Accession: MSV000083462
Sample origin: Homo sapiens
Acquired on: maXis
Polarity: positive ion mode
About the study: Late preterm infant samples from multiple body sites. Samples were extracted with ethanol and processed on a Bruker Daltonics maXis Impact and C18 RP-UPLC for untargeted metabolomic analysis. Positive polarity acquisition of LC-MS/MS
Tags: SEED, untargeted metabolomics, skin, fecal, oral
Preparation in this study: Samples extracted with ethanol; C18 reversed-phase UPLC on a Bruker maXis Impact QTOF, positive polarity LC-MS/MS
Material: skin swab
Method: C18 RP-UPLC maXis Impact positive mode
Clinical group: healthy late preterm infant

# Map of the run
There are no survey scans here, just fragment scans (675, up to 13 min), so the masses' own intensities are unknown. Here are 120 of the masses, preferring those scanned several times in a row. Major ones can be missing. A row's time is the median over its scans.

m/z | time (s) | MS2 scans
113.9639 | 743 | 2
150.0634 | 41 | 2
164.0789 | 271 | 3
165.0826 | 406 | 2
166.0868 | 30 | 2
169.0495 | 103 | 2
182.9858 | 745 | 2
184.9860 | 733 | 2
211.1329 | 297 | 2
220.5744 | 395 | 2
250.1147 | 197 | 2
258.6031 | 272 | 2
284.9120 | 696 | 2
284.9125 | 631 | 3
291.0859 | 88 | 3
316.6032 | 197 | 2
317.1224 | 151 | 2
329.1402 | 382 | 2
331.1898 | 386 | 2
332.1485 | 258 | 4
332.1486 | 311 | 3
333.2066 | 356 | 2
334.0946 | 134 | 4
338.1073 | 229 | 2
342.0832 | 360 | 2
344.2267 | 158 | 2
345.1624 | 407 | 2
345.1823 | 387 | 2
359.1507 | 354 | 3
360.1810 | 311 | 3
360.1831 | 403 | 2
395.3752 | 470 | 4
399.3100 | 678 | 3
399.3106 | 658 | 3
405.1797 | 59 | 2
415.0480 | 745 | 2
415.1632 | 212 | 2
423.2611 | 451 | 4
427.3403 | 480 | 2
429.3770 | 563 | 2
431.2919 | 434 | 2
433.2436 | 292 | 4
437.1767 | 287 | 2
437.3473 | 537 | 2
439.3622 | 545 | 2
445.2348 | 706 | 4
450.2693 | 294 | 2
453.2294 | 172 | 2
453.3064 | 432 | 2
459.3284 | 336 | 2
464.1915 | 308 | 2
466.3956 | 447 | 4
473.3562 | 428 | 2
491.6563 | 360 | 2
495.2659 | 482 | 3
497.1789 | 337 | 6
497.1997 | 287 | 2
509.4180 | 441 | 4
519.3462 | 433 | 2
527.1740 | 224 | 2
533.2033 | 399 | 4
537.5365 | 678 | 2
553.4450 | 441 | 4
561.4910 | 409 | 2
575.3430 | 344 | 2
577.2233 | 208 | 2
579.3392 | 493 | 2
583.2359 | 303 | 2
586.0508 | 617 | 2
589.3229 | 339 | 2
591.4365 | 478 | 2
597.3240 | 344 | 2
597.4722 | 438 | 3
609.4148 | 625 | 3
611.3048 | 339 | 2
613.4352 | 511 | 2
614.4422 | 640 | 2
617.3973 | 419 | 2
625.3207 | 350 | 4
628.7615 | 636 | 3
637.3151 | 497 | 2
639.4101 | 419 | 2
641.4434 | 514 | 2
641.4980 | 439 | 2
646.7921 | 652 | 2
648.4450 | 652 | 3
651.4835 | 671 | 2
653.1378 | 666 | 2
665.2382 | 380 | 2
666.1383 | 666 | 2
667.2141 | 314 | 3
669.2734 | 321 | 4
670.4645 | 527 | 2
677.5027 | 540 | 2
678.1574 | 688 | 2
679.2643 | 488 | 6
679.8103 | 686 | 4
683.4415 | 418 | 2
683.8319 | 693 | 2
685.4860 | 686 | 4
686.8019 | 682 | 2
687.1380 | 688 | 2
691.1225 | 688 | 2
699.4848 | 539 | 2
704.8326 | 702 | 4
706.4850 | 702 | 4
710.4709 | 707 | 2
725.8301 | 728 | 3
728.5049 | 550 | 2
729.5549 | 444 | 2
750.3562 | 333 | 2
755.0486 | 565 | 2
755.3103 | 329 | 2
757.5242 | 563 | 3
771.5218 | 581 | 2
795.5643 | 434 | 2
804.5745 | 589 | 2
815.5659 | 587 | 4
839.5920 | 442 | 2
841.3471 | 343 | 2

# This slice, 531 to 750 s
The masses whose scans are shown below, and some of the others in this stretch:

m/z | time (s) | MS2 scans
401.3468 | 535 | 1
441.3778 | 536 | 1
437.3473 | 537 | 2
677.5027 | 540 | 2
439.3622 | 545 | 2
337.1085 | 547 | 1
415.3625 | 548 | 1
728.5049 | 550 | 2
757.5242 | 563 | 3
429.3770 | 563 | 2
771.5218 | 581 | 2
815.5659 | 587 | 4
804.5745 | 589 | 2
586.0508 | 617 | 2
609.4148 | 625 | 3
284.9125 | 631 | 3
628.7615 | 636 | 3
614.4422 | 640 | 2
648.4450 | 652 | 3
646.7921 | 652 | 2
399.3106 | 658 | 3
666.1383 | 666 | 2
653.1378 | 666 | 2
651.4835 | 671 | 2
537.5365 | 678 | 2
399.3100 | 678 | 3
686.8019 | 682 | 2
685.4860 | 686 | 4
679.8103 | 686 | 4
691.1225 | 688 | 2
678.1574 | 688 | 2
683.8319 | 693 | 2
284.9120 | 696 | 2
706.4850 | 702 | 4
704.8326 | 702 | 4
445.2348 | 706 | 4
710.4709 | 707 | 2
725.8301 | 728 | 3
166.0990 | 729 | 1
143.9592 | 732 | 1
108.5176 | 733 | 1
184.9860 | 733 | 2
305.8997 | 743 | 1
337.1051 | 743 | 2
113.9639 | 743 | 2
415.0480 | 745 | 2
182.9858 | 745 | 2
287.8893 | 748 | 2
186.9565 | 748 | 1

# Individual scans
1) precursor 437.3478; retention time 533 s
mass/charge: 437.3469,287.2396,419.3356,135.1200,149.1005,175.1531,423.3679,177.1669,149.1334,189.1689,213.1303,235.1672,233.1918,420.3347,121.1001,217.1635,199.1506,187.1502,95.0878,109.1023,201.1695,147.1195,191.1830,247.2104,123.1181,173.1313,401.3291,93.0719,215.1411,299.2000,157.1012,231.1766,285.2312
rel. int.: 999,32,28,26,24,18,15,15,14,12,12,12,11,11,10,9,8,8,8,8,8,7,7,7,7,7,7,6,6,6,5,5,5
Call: Mass differences fit H2O to 419.3356, 2 H2O to 401.3291. Small ions: 149.1334 C11H17+, 123.1181 C9H15+, 109.1023 C8H13+.

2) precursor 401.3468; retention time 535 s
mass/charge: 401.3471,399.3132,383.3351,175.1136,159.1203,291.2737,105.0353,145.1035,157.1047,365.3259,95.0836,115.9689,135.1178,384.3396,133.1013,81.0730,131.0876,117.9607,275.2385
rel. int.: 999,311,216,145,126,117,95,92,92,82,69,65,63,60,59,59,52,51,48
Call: Mass differences fit H2O to 383.3351, 2 H2O to 365.3259. Small ions: 135.1178 C10H15+.

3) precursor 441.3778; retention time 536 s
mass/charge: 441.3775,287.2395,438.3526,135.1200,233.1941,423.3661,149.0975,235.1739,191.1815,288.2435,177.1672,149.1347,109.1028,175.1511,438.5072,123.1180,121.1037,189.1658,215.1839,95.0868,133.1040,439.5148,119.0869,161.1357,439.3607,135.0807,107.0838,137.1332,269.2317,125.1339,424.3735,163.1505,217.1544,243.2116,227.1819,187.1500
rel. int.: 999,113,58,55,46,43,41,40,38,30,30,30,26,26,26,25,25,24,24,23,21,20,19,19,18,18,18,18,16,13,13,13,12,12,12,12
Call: Tentative composition C30H49O2+. A better scan would help confirm this.

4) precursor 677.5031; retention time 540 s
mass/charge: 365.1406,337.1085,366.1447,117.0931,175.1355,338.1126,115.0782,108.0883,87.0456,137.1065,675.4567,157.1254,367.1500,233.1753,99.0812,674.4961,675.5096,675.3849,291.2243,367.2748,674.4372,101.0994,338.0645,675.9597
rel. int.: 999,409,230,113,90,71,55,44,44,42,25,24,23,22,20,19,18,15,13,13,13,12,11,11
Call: Tentative composition C37H70N2NaO7+. A better scan would help confirm this.

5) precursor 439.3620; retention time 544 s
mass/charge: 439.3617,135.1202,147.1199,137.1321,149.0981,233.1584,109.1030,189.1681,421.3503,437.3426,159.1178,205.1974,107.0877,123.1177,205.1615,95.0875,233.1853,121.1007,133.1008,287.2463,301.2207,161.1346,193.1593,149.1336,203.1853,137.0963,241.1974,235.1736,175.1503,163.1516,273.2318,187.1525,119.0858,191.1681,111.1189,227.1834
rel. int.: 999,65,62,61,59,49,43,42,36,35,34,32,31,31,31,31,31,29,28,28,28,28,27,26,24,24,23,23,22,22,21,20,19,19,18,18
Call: Tentative composition C30H47O2+.

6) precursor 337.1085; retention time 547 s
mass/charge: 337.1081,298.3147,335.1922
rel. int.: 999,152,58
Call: Tentative composition C18H18NaO5+. A better scan would help confirm this.

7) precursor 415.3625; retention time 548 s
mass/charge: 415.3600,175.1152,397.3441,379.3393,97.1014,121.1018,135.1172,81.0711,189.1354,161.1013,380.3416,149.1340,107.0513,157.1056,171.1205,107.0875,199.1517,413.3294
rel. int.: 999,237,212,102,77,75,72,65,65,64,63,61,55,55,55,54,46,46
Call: Ion C28H47O2+, likely [M+H]+ of C28H46O2; structure open. A better scan would help confirm this.
Peaks:
81.0711 = C6H9+
97.1014 = C7H13+
121.1018 = C9H13+
135.1172 = C10H15+
149.1340 = C11H17+
379.3393 = C28H43+
397.3441 = C28H45O+
415.3600 = precursor
Structure candidates for C28H46O2 [M+H]+, most likely first:
CC(C)C(C)CCC(C)C1CCC2C3C(C=O)=C4CC(O)CCC4(C)C3CCC12C: 16%
CCC(CCCC1CCC2C3C(=O)C=C4CC(O)CCC4(C)C3CCC12C)C(C)C: 9%
CC(CCCC(C)(C)C)C1CCC2C3C(=O)C=C4CC(O)CCC4(C)C3CCC12C: 7%
7-Ketocampesterol, CC(C)C(C)CCC(C)C1CCC2C3C(=O)C=C4CC(O)CCC4(C)C3CCC12C: 6%
C=C1C(O)CC(=CC=C2CCCC3(C)C2CCC3C(C)CCCC(C)(C)C)CC1O: 4%
something else: 58%

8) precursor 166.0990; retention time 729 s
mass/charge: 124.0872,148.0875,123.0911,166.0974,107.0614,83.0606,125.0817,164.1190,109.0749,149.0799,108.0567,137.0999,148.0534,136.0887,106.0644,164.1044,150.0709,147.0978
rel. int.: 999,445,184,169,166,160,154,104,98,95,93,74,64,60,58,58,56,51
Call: Ion C8H12N3O+, likely [M+H]+ of C8H11N3O; structure open.
Peaks:
83.0606 = C4H7N2+
106.0644 = C7H8N+
107.0614 = C6H7N2+
109.0749 = C6H9N2+
123.0911 = C7H11N2+
124.0872 = C6H10N3+
136.0887 = C7H10N3+
148.0875 = C8H10N3+
166.0974 = precursor
Structure candidates for C8H11N3O [M+H]+, most likely first:
N-(2,4-diaminophenyl)acetamide, CC(=O)Nc1ccc(N)cc1N: 13%
CC(=O)Nc1cc(C)cc(N)n1 (in silico): 3%
something else: 84%

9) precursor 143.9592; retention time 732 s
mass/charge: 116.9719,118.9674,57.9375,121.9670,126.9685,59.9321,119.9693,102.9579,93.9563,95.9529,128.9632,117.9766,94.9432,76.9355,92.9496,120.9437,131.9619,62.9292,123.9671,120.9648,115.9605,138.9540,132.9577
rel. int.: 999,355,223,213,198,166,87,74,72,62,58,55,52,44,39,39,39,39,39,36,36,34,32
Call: Likely inorganic or metal-containing ion.

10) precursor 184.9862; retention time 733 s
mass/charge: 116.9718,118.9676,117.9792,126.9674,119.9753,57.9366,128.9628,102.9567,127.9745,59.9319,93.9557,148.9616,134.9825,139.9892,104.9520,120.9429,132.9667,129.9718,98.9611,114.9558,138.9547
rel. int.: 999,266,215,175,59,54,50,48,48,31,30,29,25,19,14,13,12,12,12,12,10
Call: Likely inorganic or metal-containing ion.

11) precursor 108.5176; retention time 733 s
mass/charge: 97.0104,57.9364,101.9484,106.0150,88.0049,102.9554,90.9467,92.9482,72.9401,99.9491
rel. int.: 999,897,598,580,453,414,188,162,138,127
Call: Likely inorganic or metal-containing ion. A better scan would help confirm this.

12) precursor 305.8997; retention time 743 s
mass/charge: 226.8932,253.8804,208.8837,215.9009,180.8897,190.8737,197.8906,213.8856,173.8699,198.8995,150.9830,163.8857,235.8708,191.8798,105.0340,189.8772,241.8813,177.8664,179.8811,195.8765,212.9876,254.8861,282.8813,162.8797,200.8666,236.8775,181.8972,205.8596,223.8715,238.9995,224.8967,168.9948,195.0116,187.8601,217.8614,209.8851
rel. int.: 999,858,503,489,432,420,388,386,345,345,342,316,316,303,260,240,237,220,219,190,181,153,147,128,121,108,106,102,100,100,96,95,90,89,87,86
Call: Likely inorganic or metal-containing ion.

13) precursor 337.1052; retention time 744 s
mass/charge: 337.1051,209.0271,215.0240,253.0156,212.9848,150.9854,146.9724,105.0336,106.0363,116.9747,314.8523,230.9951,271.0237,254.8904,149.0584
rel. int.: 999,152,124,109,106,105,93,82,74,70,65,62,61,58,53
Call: Tentative composition C18H18NaO5+. A better scan would help confirm this.

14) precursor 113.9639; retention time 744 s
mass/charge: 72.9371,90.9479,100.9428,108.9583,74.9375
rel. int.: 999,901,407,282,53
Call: Likely inorganic or metal-containing ion.

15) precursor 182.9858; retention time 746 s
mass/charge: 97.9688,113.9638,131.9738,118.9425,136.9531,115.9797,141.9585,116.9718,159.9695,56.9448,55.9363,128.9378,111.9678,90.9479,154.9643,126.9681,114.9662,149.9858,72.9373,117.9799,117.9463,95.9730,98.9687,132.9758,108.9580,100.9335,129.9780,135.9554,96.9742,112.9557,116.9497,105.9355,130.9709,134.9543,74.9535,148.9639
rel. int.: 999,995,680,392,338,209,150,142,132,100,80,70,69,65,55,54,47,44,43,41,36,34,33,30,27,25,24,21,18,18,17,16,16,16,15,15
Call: Likely inorganic or metal-containing ion.

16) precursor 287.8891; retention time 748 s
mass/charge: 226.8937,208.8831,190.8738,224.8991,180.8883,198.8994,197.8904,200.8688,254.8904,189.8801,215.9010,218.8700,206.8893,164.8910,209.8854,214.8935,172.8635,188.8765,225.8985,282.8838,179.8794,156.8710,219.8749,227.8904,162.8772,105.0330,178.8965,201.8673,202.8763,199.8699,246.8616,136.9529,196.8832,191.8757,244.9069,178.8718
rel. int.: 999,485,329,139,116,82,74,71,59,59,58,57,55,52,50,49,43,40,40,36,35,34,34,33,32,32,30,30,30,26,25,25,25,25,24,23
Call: Likely inorganic or metal-containing ion.

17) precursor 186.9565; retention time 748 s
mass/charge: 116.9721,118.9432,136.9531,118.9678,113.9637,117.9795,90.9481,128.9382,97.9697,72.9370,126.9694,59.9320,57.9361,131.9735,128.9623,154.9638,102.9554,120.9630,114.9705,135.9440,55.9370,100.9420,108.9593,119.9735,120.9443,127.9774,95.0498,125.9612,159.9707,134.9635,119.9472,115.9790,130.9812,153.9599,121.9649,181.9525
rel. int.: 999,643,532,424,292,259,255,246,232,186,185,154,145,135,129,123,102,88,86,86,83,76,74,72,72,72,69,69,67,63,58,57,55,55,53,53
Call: Likely inorganic or metal-containing ion.

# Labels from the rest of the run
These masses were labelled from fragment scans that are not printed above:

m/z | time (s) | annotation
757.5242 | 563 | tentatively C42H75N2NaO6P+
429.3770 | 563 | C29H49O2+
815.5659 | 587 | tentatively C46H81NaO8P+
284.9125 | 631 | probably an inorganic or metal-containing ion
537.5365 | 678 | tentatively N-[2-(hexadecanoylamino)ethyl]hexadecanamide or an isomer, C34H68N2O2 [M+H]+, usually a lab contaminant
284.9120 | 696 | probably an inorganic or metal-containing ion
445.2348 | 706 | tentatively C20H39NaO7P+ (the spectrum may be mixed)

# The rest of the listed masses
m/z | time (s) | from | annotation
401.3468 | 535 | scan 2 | unknown
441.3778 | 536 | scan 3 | tentatively C30H49O2+
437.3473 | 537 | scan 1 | unknown
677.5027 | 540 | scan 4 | tentatively C37H70N2NaO7+
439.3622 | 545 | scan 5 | tentatively C30H47O2+
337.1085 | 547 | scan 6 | tentatively C18H18NaO5+
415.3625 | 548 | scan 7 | probably C28H46O2 [M+H]+
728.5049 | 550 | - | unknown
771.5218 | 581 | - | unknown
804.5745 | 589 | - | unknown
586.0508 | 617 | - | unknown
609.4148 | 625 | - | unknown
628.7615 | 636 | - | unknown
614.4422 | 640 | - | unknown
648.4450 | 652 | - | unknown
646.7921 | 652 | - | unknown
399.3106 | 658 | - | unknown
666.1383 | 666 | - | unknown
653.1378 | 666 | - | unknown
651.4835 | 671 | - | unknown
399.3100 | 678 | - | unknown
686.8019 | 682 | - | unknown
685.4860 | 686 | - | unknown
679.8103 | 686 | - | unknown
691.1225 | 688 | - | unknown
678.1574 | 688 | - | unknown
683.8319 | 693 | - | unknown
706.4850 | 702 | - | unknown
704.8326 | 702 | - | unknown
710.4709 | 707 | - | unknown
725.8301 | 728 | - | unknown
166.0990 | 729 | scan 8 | probably C8H11N3O [M+H]+
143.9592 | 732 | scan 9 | probably an inorganic or metal-containing ion
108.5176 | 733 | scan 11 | probably an inorganic or metal-containing ion
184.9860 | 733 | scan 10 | probably an inorganic or metal-containing ion
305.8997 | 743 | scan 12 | probably an inorganic or metal-containing ion
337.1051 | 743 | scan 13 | tentatively C18H18NaO5+
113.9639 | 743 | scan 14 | probably an inorganic or metal-containing ion
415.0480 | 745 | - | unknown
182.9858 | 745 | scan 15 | probably an inorganic or metal-containing ion
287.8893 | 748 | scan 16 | probably an inorganic or metal-containing ion
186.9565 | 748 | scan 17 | probably an inorganic or metal-containing ion